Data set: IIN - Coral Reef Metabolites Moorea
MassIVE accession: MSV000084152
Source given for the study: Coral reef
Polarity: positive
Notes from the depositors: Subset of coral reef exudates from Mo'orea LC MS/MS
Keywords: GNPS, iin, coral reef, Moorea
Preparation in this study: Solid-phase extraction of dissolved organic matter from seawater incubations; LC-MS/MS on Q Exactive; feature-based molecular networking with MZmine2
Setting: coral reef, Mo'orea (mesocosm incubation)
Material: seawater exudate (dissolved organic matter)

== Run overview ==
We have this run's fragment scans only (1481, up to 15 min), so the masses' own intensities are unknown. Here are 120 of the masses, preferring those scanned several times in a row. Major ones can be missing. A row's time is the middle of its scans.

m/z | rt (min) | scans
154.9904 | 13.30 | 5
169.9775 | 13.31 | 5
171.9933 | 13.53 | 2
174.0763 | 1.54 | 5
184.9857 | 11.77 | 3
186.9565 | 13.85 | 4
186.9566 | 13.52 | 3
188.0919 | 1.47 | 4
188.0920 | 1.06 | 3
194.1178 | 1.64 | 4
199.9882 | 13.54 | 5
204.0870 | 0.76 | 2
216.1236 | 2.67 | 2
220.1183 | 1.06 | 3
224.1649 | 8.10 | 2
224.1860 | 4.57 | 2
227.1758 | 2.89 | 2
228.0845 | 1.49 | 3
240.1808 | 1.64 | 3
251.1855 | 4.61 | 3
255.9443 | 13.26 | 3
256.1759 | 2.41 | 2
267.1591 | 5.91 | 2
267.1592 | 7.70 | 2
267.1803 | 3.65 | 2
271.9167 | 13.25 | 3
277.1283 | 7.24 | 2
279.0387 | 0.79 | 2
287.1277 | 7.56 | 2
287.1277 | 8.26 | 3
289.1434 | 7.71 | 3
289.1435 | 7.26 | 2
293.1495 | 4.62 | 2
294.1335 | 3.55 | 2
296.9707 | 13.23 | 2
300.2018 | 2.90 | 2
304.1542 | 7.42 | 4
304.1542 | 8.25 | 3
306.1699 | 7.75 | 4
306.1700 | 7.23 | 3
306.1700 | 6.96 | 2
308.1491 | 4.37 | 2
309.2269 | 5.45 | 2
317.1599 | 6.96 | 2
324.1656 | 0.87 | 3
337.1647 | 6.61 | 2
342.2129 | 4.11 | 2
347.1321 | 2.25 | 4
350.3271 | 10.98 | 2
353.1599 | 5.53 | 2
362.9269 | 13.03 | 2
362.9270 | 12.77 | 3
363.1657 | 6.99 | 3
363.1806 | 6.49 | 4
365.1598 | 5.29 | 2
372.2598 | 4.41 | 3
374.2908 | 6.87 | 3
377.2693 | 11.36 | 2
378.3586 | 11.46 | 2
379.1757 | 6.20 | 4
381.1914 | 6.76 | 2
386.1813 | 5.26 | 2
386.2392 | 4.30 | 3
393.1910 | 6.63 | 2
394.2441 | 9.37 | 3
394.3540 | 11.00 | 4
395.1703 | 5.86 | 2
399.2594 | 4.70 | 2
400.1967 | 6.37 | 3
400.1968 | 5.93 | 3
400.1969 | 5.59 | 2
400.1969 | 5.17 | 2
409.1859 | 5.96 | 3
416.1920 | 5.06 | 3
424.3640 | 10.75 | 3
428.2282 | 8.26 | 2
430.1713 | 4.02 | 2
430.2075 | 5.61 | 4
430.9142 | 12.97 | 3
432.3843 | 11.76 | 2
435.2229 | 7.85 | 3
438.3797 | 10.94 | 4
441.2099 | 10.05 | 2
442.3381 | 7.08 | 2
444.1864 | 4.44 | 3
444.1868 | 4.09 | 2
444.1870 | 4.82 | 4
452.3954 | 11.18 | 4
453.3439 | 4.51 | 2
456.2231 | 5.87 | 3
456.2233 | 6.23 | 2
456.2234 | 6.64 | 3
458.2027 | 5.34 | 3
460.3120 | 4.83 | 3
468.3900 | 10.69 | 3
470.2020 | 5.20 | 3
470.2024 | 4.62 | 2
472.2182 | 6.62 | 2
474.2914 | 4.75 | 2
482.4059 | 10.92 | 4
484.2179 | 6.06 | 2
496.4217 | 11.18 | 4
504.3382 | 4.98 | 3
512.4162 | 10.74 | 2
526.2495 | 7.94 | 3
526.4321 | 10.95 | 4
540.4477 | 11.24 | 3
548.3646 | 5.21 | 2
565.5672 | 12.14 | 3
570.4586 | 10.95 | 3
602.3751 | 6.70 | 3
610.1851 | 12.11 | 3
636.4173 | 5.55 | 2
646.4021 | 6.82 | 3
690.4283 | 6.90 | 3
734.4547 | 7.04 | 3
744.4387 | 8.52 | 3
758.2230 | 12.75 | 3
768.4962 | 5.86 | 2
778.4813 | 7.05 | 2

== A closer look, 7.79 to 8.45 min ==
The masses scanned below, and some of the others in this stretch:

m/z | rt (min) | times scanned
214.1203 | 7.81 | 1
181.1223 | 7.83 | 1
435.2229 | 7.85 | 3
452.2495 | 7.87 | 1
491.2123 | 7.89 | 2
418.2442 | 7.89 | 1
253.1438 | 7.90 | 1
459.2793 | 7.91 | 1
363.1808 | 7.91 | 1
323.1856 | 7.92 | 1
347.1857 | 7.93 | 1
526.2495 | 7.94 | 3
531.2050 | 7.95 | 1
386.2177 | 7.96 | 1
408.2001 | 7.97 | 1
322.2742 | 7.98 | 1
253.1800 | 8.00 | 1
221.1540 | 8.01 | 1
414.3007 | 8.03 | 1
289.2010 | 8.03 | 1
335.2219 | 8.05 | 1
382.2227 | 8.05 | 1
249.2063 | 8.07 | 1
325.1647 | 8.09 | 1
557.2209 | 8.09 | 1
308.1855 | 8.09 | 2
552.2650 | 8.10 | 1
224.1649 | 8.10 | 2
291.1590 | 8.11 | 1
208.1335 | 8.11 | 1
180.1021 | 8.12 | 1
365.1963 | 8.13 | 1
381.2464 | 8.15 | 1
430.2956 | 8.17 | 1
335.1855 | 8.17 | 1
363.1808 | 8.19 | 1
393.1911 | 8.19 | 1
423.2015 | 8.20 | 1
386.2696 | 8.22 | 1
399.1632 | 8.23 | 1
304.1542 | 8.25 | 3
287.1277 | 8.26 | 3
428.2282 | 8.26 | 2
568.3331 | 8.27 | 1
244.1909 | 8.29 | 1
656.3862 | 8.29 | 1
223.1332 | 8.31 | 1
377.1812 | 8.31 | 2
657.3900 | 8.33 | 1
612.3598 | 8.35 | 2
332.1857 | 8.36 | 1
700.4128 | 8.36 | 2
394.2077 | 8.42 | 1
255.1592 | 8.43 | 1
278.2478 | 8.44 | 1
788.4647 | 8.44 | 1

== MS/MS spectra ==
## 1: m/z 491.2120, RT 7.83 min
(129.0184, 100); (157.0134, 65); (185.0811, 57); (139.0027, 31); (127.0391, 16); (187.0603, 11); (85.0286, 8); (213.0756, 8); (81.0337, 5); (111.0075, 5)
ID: Ion C22H35O12+, likely [M+H]+ of C22H34O12; structure open. Confidence 0.80.
Assigned peaks: 81.0337 C5H5O+; 85.0286 C4H5O2+; 111.0075 C5H3O3+; 127.0391 C6H7O3+; 129.0184 C5H5O4+; 157.0134 C6H5O5+; 185.0811 C9H13O4+; 187.0603 C8H11O5+; 213.0756 C10H13O5+

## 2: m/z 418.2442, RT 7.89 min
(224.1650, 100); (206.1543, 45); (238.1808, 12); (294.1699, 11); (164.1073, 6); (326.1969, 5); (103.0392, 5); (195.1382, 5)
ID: Ion formula probably C20H36NO8+. Confidence 0.74.
Assigned peaks: 103.0392 C4H7O3+; 164.1073 C10H14NO+; 195.1382 C12H19O2+; 206.1543 C13H20NO+; 224.1650 C13H22NO2+; 238.1808 C14H24NO2+; 326.1969 C17H28NO5+ loss of C3H8O3

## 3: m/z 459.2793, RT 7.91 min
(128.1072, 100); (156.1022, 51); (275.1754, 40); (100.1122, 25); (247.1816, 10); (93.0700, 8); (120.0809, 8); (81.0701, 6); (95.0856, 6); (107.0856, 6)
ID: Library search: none. Candidate ion formulas, none certain: C25H39N4O2S+, score 0.17. Low-mass fragments fit 156.1022 C8H14NO2+, 128.1072 C7H14NO+, 120.0809 C8H10N+, 107.0856 C8H11+, 100.1122 C6H14N+, 95.0856 C7H11+, 93.0700 C7H9+, 81.0701 C6H9+.

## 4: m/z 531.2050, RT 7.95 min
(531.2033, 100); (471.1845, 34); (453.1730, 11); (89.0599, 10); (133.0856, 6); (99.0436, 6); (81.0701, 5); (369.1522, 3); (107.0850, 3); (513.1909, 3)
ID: Ion C22H36NaO13+, likely [M+Na]+ of C22H36O13; structure open. Confidence 0.84.
Assigned peaks: 81.0701 C6H9+; 89.0599 C4H9O2+; 99.0436 C5H7O2+; 107.0850 C8H11+; 133.0856 C6H13O3+; 369.1522 C16H26NaO8+; 453.1730 C20H30NaO10+ loss of C2H6O3; 471.1845 C20H32NaO11+ loss of C2H4O2; 531.2033 C22H36NaO13+ precursor

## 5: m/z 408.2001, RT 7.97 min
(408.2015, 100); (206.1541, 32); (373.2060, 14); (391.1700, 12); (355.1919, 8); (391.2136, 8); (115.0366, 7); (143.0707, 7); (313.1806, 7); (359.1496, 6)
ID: Ion C19H31NNaO7+, likely [M+Na]+ of C19H31NO7; structure open. This ion alone may not settle the call. Confidence 0.83.
Assigned peaks: 115.0366 C3H8NaO3+; 143.0707 C7H11O3+; 206.1541 C13H20NO+; 408.2015 C19H31NNaO7+ precursor

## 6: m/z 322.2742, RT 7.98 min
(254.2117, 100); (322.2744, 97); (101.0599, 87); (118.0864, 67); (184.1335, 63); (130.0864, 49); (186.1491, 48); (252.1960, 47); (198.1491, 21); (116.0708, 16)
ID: Ion C20H36NO2+, likely [M+H]+ of C20H35NO2; structure open. Confidence 0.89.
Assigned peaks: 101.0599 C5H9O2+; 116.0708 C5H10NO2+; 118.0864 C5H12NO2+; 130.0864 C6H12NO2+; 184.1335 C10H18NO2+; 186.1491 C10H20NO2+; 198.1491 C11H20NO2+; 252.1960 C15H26NO2+ loss of C5H10; 254.2117 C15H28NO2+ loss of C5H8; 322.2744 C20H36NO2+ precursor

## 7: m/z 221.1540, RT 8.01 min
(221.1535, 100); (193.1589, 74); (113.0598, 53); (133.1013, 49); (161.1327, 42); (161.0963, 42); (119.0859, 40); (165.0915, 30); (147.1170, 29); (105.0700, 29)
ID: Ion formula C14H21O2+; adduct and structure open. Confidence 1.00.
Assigned peaks: 105.0700 C8H9+; 113.0598 C6H9O2+; 119.0859 C9H11+; 133.1013 C10H13+ loss of C4H8O2; 147.1170 C11H15+ loss of C3H6O2; 161.0963 C11H13O+ loss of C3H8O; 161.1327 C12H17+ loss of C2H4O2; 165.0915 C10H13O2+ loss of C4H8; 193.1589 C13H21O+ loss of CO; 221.1535 C14H21O2+ precursor

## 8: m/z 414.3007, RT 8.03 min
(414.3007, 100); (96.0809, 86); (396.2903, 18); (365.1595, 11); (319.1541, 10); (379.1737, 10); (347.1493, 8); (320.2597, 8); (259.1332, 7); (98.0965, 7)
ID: Ion formula C26H40NO3+; adduct and structure open. Confidence 0.97.
Assigned peaks: 96.0809 C6H10N+; 98.0965 C6H12N+; 259.1332 C16H19O3+; 320.2597 C20H34NO2+ loss of C6H6O; 396.2903 C26H38NO2+ loss of H2O; 414.3007 C26H40NO3+ precursor

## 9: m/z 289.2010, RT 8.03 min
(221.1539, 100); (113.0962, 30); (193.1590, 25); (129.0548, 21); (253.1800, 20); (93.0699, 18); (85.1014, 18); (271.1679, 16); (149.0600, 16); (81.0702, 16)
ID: A weak lead: FA 14:1;O3 methyl ester, C15H28O5, [M+H]+. Confidence 0.52.
Assigned peaks: 81.0702 C6H9+; 85.1014 C6H13+; 93.0699 C7H9+; 113.0962 C7H13O+; 129.0548 C6H9O3+; 149.0600 C9H9O2+; 193.1590 C13H21O+; 221.1539 C14H21O2+; 253.1800 C15H25O3+ loss of 2 H2O

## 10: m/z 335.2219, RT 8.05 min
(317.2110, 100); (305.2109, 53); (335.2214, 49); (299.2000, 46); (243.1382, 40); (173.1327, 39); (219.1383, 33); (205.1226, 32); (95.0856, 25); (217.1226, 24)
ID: Ion C20H31O4+, likely [M+H]+ of C20H30O4; structure open. Confidence 0.83.
Assigned peaks: 95.0856 C7H11+; 173.1327 C13H17+; 205.1226 C13H17O2+; 217.1226 C14H17O2+; 219.1383 C14H19O2+; 299.2000 C20H27O2+ loss of 2 H2O; 305.2109 C19H29O3+ loss of CH2O; 317.2110 C20H29O3+ loss of H2O; 335.2214 C20H31O4+ precursor

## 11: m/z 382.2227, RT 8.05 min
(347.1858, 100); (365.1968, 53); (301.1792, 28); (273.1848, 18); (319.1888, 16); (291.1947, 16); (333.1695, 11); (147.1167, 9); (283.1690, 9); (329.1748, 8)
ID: Ion C20H32NO6+, likely [M+NH4]+ of C20H28O6; structure open. Confidence 0.98.
Assigned peaks: 147.1167 C11H15+; 273.1848 C18H25O2+; 283.1690 C19H23O2+; 291.1947 C18H27O3+ loss of C2H5NO3; 301.1792 C19H25O3+; 329.1748 C20H25O4+ loss of 2 H2O + NH3; 333.1695 C19H25O5+; 347.1858 C20H27O5+ loss of H2O + NH3; 365.1968 C20H29O6+ loss of NH3

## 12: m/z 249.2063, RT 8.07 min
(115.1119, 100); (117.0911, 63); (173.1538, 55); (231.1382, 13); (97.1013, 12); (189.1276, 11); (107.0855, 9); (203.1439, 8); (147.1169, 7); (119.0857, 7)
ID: Ion C13H29O4+, likely [M+H]+ of C13H28O4; structure open. Confidence 0.99. Likely class: Organooxygen compounds.
Assigned peaks: 97.1013 C7H13+; 107.0855 C8H11+; 115.1119 C7H15O+; 117.0911 C6H13O2+; 119.0857 C9H11+; 147.1169 C11H15+; 173.1538 C10H21O2+ loss of C3H8O2

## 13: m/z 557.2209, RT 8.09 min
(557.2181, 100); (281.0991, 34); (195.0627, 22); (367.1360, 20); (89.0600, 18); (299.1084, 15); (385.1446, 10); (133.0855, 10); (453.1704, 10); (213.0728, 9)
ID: [M+Na]+ of C24H38O13; best candidate, uncertain: CC(O)CC(=O)OC(C)CC(=O)OC(C)CC(=O)OC(C)CC(=O)OC(C)CC(=O)OC(C)CC(=O)O. Confidence 0.50. Likely class: Carboxylic acids and derivatives.
Candidates for C24H38O13 [M+Na]+, with the chance of each: 0.50 CC(O)CC(=O)OC(C)CC(=O)OC(C)CC(=O)OC(C)CC(=O)OC(C)CC(=O)OC(C)CC(=O)O; 0.50 something else
Assigned peaks: 89.0600 C4H9O2+; 133.0855 C6H13O3+; 195.0627 C8H12NaO4+; 213.0728 C8H14NaO5+; 281.0991 C12H18NaO6+; 367.1360 C16H24NaO8+; 557.2181 C24H38NaO13+ precursor

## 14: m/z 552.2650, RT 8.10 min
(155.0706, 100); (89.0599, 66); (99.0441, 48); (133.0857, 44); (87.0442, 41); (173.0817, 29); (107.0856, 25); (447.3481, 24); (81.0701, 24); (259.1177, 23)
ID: Appears at about the same time as scan 13, and the two masses fit one molecule, C24H38O13, as [M+Na]+ there and [M+NH4]+ here. That would make the ion C24H42NO13+.
Assigned peaks: 81.0701 C6H9+; 87.0442 C4H7O2+; 89.0599 C4H9O2+; 99.0441 C5H7O2+; 107.0856 C8H11+; 133.0857 C6H13O3+; 155.0706 C8H11O3+; 173.0817 C8H13O4+; 259.1177 C12H19O6+

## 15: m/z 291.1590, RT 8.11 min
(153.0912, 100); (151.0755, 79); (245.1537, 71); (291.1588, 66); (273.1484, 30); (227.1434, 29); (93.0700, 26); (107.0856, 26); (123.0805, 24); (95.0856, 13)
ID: Ion formula C17H23O4+; adduct and structure open. Confidence 1.00.
Assigned peaks: 93.0700 C7H9+; 95.0856 C7H11+; 107.0856 C8H11+; 123.0805 C8H11O+; 151.0755 C9H11O2+; 153.0912 C9H13O2+; 227.1434 C16H19O+ loss of CH2O2 + H2O; 245.1537 C16H21O2+ loss of CH2O2; 273.1484 C17H21O3+ loss of H2O; 291.1588 C17H23O4+ precursor

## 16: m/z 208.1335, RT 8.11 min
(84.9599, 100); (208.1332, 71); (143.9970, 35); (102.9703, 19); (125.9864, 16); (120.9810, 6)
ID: Ion formula probably C12H18NO2+. Some main peaks are unassigned, so the spectrum may be mixed.

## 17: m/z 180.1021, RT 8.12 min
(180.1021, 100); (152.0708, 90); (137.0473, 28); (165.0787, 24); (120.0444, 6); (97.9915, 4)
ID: [M+H]+ of C10H13NO2; best candidate, uncertain: ethyl 4-(methylamino)benzoate, CCOC(=O)c1ccc(NC)cc1. Confidence 0.54. Likely class: Benzene and substituted derivatives.
Candidates for C10H13NO2 [M+H]+, with the chance of each: 0.54 ethyl 4-(methylamino)benzoate, CCOC(=O)c1ccc(NC)cc1; 0.46 something else
Assigned peaks: 120.0444 C7H6NO+ loss of C3H8O; 137.0473 C7H7NO2+•; 152.0708 C8H10NO2+ loss of C2H4; 165.0787 C9H11NO2+•; 180.1021 C10H14NO2+ precursor

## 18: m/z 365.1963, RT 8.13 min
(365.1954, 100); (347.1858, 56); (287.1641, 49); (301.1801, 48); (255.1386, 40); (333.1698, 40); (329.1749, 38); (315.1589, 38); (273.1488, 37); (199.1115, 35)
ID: Elutes with scan 11, and the two masses fit one molecule, C20H28O6, as [M+NH4]+ there and [M+H]+ here. That would make the ion C20H29O6+.
Assigned peaks: 199.1115 C14H15O+; 255.1386 C17H19O2+; 273.1488 C17H21O3+ loss of C3H8O3; 287.1641 C18H23O3+ loss of C2H6O3; 301.1801 C19H25O3+ loss of CH2O2 + H2O; 315.1589 C19H23O4+; 329.1749 C20H25O4+ loss of 2 H2O; 333.1698 C19H25O5+ loss of CH4O; 347.1858 C20H27O5+ loss of H2O; 365.1954 C20H29O6+ precursor

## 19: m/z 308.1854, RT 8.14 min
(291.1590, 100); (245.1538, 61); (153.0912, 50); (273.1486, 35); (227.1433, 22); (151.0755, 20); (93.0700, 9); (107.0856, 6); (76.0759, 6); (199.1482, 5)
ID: Ion formula C17H26NO4+; adduct and structure open. Confidence 1.00.
Assigned peaks: 93.0700 C7H9+; 107.0856 C8H11+; 151.0755 C9H11O2+; 153.0912 C9H13O2+; 199.1482 C15H19+; 227.1433 C16H19O+; 245.1538 C16H21O2+ loss of CH5NO2; 273.1486 C17H21O3+ loss of H2O + NH3; 291.1590 C17H23O4+ loss of NH3

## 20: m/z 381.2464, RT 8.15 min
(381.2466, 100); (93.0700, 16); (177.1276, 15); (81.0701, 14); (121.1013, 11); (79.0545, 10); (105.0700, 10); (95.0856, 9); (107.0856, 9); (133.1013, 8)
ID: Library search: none. Candidate ion formulas, none certain: C22H37O3S+, score 0.52. If C22H37O3S+: fragment formulas: 177.1276 C12H17O+, 133.1013 C10H13+, 121.1013 C9H13+, 107.0856 C8H11+, 105.0700 C8H9+, 95.0856 C7H11+, 93.0700 C7H9+, 81.0701 C6H9+, 79.0545 C6H7+.

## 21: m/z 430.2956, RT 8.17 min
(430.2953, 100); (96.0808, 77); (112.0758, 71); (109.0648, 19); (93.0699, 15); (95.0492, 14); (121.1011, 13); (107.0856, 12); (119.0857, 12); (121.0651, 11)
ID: Ion formula C26H40NO4+; adduct and structure open. Confidence 0.98.
Assigned peaks: 93.0699 C7H9+; 95.0492 C6H7O+; 96.0808 C6H10N+; 107.0856 C8H11+; 109.0648 C7H9O+; 112.0758 C6H10NO+; 119.0857 C9H11+; 121.0651 C8H9O+; 121.1011 C9H13+; 430.2953 C26H40NO4+ precursor

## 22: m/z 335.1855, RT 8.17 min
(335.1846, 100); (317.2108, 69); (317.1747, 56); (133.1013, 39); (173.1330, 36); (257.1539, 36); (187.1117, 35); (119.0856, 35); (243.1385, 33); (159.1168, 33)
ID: Ion formula C19H27O5+; adduct and structure open. Confidence 1.00.
Assigned peaks: 119.0856 C9H11+; 133.1013 C10H13+; 159.1168 C12H15+; 173.1330 C13H17+; 187.1117 C13H15O+; 243.1385 C16H19O2+ loss of C3H8O3; 257.1539 C17H21O2+ loss of C2H6O3; 317.1747 C19H25O4+ loss of H2O; 335.1846 C19H27O5+ precursor

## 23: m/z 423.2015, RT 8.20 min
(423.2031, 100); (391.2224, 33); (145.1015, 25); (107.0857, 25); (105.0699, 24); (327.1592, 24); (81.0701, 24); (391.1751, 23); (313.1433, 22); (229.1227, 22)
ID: Ion C22H31O8+, likely [M+H]+ of C22H30O8; structure open. Confidence 0.77.
Assigned peaks: 81.0701 C6H9+; 105.0699 C8H9+; 107.0857 C8H11+; 145.1015 C11H13+; 229.1227 C15H17O2+; 313.1433 C19H21O4+; 327.1592 C20H23O4+; 391.1751 C21H27O7+ loss of CH4O; 423.2031 C22H31O8+ precursor

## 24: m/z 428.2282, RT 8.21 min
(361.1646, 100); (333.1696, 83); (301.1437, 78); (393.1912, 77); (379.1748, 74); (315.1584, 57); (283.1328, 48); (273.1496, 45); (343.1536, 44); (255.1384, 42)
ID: Ion C21H34NO8+, likely [M+NH4]+ of C21H30O8; structure open. Confidence 0.94.
Assigned peaks: 283.1328 C18H19O3+; 301.1437 C18H21O4+; 315.1584 C19H23O4+; 333.1696 C19H25O5+; 343.1536 C20H23O5+; 361.1646 C20H25O6+; 379.1748 C20H27O7+; 393.1912 C21H29O7+ loss of H2O + NH3

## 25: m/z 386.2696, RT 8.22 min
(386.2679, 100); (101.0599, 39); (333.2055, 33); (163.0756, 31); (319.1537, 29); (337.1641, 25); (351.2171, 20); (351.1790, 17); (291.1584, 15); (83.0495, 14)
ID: Ion formula probably C24H36NO3+. Confidence 0.59.
Assigned peaks: 83.0495 C5H7O+; 101.0599 C5H9O2+; 163.0756 C10H11O2+; 386.2679 C24H36NO3+ precursor

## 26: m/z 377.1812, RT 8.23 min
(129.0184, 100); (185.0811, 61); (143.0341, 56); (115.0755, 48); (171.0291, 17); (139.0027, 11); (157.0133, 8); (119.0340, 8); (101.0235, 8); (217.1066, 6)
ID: Tentatively CCCCOC(=O)CC(O)(CC(=O)OCCCC)C(=O)OCC(=O)OC or a related isomer (C17H28O9, [M+H]+). Confidence 0.51. Likely class: Carboxylic acids and derivatives.
Assigned peaks: 101.0235 C4H5O3+; 115.0755 C6H11O2+; 119.0340 C4H7O4+; 129.0184 C5H5O4+; 143.0341 C6H7O4+; 157.0133 C6H5O5+; 171.0291 C7H7O5+; 185.0811 C9H13O4+; 217.1066 C10H17O5+

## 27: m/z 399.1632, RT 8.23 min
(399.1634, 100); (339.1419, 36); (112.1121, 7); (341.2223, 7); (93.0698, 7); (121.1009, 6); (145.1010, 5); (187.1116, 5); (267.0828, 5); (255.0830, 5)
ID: Comes out with scan 26, and the two masses fit one molecule, C17H28O9, as [M+H]+ there and [M+Na]+ here. So this ion is probably C17H28NaO9+.
Assigned peaks: 93.0698 C7H9+; 121.1009 C9H13+; 145.1010 C11H13+; 187.1116 C13H15O+; 339.1419 C15H24NaO7+ loss of C2H4O2; 399.1634 C17H28NaO9+ precursor

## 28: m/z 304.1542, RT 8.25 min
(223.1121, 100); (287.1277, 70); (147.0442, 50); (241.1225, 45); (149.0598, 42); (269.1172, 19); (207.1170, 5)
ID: Ion C17H22NO4+, likely [M+NH4]+ of C17H18O4; structure open. Confidence 0.96.
Assigned peaks: 147.0442 C9H7O2+; 149.0598 C9H9O2+; 207.1170 C16H15+; 223.1121 C16H15O+; 241.1225 C16H17O2+ loss of CH5NO2; 269.1172 C17H17O3+ loss of H2O + NH3; 287.1277 C17H19O4+ loss of NH3

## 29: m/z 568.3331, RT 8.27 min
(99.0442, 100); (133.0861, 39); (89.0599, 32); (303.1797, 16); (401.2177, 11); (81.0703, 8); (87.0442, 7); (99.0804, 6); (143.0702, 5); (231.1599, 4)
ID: Ion C26H50NO12+, likely [M+NH4]+ of C26H46O12; structure open. Confidence 0.98. Likely class: Carboxylic acids and derivatives.
Assigned peaks: 81.0703 C6H9+; 87.0442 C4H7O2+; 89.0599 C4H9O2+; 99.0442 C5H7O2+; 99.0804 C6H11O+; 133.0861 C6H13O3+; 143.0702 C7H11O3+; 231.1599 C12H23O4+; 303.1797 C15H27O6+

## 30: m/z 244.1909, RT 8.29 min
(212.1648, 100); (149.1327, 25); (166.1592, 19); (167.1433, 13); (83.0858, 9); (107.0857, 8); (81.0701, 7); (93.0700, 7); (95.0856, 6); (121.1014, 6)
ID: Ion C13H26NO3+, likely [M+H]+ of C13H25NO3; structure open. Confidence 1.00. Likely class: Fatty Acyls.
Assigned peaks: 81.0701 C6H9+; 83.0858 C6H11+; 93.0700 C7H9+; 95.0856 C7H11+; 107.0857 C8H11+; 121.1014 C9H13+; 149.1327 C11H17+; 166.1592 C11H20N+ loss of C2H6O3; 167.1433 C11H19O+ loss of C2H7NO2; 212.1648 C12H22NO2+ loss of CH4O

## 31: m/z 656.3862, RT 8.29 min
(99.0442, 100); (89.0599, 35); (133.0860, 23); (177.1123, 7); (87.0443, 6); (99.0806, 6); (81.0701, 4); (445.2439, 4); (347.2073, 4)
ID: Ion C30H58NO14+, likely [M+NH4]+ of C30H54O14; structure open. Confidence 0.99. Likely class: Carboxylic acids and derivatives.
Assigned peaks: 81.0701 C6H9+; 87.0443 C4H7O2+; 89.0599 C4H9O2+; 99.0442 C5H7O2+; 99.0806 C6H11O+; 133.0860 C6H13O3+; 177.1123 C8H17O4+; 347.2073 C17H31O7+

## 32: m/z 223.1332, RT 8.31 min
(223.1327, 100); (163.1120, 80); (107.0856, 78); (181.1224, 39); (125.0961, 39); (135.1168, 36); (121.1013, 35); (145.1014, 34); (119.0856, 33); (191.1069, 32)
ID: Ion formula C13H19O3+; adduct and structure open. Confidence 1.00.
Assigned peaks: 107.0856 C8H11+; 119.0856 C9H11+; 121.1013 C9H13+; 125.0961 C8H13O+ loss of C5H6O2; 135.1168 C10H15+ loss of C3H4O3; 145.1014 C11H13+ loss of C2H6O3; 163.1120 C11H15O+ loss of C2H4O2; 181.1224 C11H17O2+ loss of C2H2O; 191.1069 C12H15O2+ loss of CH4O; 223.1327 C13H19O3+ precursor

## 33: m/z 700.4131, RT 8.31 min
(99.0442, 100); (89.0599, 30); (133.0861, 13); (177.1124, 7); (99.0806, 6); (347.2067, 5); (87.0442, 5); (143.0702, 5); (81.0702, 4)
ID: Ion C32H62NO15+, likely [M+NH4]+ of C32H58O15; structure open. Confidence 0.99. Likely class: Carboxylic acids and derivatives.
Assigned peaks: 81.0702 C6H9+; 87.0442 C4H7O2+; 89.0599 C4H9O2+; 99.0442 C5H7O2+; 99.0806 C6H11O+; 133.0861 C6H13O3+; 143.0702 C7H11O3+; 177.1124 C8H17O4+; 347.2067 C17H31O7+

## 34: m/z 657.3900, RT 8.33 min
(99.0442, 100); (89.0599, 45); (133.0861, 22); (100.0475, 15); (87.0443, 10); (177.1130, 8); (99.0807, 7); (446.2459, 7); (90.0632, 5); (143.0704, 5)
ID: Ion C30H58NO14+, likely [M+NH4]+ of C30H54O14; structure open. What was isolated is the M+1 isotope of that ion. Confidence 0.87.

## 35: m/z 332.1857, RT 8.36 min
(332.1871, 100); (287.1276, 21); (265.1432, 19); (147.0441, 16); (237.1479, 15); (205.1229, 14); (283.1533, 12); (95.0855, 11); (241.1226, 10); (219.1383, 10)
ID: Ion formula probably C19H26NO4+. Confidence 0.81.
Assigned peaks: 95.0855 C7H11+; 147.0441 C9H7O2+; 205.1229 C13H17O2+; 219.1383 C14H19O2+; 237.1479 C14H21O3+ loss of C5H5NO; 241.1226 C16H17O2+ loss of C3H9NO2; 265.1432 C15H21O4+ loss of C4H5N; 287.1276 C17H19O4+ loss of C2H7N; 332.1871 C19H26NO4+ precursor

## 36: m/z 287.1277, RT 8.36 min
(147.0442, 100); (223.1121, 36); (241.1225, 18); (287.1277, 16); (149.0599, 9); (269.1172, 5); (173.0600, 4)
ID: Comes out with scan 28, and together they fit one molecule, C17H18O4, as [M+NH4]+ there and [M+H]+ here. So this ion is probably C17H19O4+.
Assigned peaks: 147.0442 C9H7O2+; 149.0599 C9H9O2+; 173.0600 C11H9O2+; 223.1121 C16H15O+ loss of CH2O2 + H2O; 241.1225 C16H17O2+ loss of CH2O2; 269.1172 C17H17O3+ loss of H2O; 287.1277 C17H19O4+ precursor

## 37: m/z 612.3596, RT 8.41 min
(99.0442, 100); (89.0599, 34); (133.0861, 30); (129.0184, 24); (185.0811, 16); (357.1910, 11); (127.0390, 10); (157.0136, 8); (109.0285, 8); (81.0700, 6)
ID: Ion C28H54NO13+, likely [M+NH4]+ of C28H50O13; structure open. Confidence 0.95.
Assigned peaks: 81.0700 C6H9+; 89.0599 C4H9O2+; 99.0442 C5H7O2+; 109.0285 C6H5O2+; 127.0390 C6H7O3+; 129.0184 C5H5O4+; 133.0861 C6H13O3+; 157.0136 C6H5O5+; 185.0811 C9H13O4+

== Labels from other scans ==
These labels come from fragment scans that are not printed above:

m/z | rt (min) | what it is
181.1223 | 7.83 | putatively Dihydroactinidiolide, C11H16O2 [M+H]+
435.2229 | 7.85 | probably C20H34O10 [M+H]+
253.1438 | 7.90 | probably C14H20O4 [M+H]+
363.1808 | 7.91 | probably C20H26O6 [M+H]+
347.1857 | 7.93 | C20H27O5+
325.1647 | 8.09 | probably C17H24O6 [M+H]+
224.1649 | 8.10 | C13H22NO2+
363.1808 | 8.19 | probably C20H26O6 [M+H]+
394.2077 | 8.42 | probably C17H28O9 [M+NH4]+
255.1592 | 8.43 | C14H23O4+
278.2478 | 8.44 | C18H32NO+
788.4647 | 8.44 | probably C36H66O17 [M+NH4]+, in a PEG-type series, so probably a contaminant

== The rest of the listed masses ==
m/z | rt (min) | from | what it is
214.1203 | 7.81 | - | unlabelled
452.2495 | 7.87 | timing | probably [M+NH4]+ of the molecule that gives 435.2229 (C20H34O10)
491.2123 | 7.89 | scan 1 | probably C22H34O12 [M+H]+
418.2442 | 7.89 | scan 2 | tentatively C20H36NO8+
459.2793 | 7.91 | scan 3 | unlabelled
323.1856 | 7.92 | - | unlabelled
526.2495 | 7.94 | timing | probably [M+NH4]+ of the molecule that gives 531.2050 (C22H36O13)
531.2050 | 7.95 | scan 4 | probably C22H36O13 [M+Na]+
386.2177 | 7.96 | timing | probably [M+H]+ of the molecule that gives 408.2001 (C19H31NO7)
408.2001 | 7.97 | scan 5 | probably C19H31NO7 [M+Na]+
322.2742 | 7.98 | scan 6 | probably C20H35NO2 [M+H]+
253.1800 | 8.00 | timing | probably [M+H-2H2O]+ of the molecule that gives 289.2010 (tentatively FA 14:1;O3 methyl ester)
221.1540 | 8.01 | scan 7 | C14H21O2+
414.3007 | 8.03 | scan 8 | C26H40NO3+
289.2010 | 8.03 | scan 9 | tentatively FA 14:1;O3 methyl ester, C15H28O5 [M+H]+
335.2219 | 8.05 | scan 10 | probably C20H30O4 [M+H]+
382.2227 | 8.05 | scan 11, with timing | probably [M+NH4]+ of the molecule that gives 365.1963 (C20H28O6)
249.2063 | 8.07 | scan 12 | probably C13H28O4 [M+H]+
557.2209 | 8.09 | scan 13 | tentatively CC(O)CC(=O)OC(C)CC(=O)OC(C)CC(=O)OC(C)CC(=O)OC(C)CC(=O)OC(C)CC(=O)O, C24H38O13 [M+Na]+, usually a lab contaminant
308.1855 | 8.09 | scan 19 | C17H26NO4+
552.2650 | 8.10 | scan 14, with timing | probably [M+NH4]+ of the molecule that gives 557.2209 (C24H38O13), usually a lab contaminant
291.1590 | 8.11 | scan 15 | C17H23O4+
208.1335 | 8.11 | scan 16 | tentatively C12H18NO2+ (the spectrum may be mixed)
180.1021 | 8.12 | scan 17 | tentatively ethyl 4-(methylamino)benzoate, C10H13NO2 [M+H]+
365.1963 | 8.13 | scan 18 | probably C20H28O6 [M+H]+
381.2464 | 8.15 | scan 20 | unlabelled
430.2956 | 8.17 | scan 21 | C26H40NO4+
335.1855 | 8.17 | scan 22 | C19H27O5+
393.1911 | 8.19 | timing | probably [M+H-H2O]+ of the molecule that gives 428.2282 (C21H30O8)
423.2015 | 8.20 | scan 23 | probably C22H30O8 [M+H]+
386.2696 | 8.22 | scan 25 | tentatively C24H36NO3+
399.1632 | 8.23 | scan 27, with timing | probably [M+Na]+ of the molecule that gives 377.1812 (tentatively CCCCOC(=O)CC(O)(CC(=O)OCCCC)C(=O)OCC(=O)OC or an isomer)
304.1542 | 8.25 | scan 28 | probably C17H18O4 [M+NH4]+
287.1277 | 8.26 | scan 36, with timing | probably [M+H]+ of the molecule that gives 304.1542 (C17H18O4)
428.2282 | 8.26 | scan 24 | probably C21H30O8 [M+NH4]+
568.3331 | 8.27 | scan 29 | probably C26H46O12 [M+NH4]+, in a PEG-type series, so probably a contaminant
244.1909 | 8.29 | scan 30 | probably C13H25NO3 [M+H]+
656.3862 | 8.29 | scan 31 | probably C30H54O14 [M+NH4]+, in a PEG-type series, so probably a contaminant
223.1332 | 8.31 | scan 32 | C13H19O3+
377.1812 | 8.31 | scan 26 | tentatively CCCCOC(=O)CC(O)(CC(=O)OCCCC)C(=O)OCC(=O)OC or an isomer, C17H28O9 [M+H]+
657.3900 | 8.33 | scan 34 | perhaps an isotope peak of C30H58NO14+
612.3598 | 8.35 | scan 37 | probably C28H50O13 [M+NH4]+, in a PEG-type series, so probably a contaminant
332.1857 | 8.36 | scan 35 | tentatively C19H26NO4+
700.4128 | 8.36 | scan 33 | probably C32H58O15 [M+NH4]+, in a PEG-type series, so probably a contaminant

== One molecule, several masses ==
- At 7.85 min, 2 masses probably come from one molecule, C20H34O10: 435.2229 [M+H]+ and 452.2495 [M+NH4]+.
- At 7.95 min, 2 masses probably come from one molecule, C22H36O13: 531.2050 [M+Na]+ and 526.2495 [M+NH4]+.
- At 7.97 min, 2 masses probably come from one molecule, C19H31NO7: 408.2001 [M+Na]+ and 386.2177 [M+H]+.
- At 8.03 min, 2 masses probably come from one molecule, tentatively FA 14:1;O3 methyl ester (C15H28O5): 289.2010 [M+H]+ and 253.1800 [M+H-2H2O]+.
- At 8.09 min, 2 masses probably come from one molecule, tentatively CC(O)CC(=O)OC(C)CC(=O)OC(C)CC(=O)OC(C)CC(=O)OC(C)CC(=O)OC(C)CC(=O)O (C24H38O13), usually a lab contaminant: 557.2209 [M+Na]+ and 552.2650 [M+NH4]+.
- At 8.13 min, 2 masses probably come from one molecule, C20H28O6: 365.1963 [M+H]+ and 382.2227 [M+NH4]+.
- At 8.25 min, 2 masses probably come from one molecule, C17H18O4: 304.1542 [M+NH4]+ and 287.1277 [M+H]+.
- At 8.26 min, 2 masses probably come from one molecule, C21H30O8: 428.2282 [M+NH4]+ and 393.1911 [M+H-H2O]+.
- At 8.31 min, 2 masses probably come from one molecule, tentatively CCCCOC(=O)CC(O)(CC(=O)OCCCC)C(=O)OCC(=O)OC or an isomer (C17H28O9): 377.1812 [M+H]+ and 399.1632 [M+Na]+.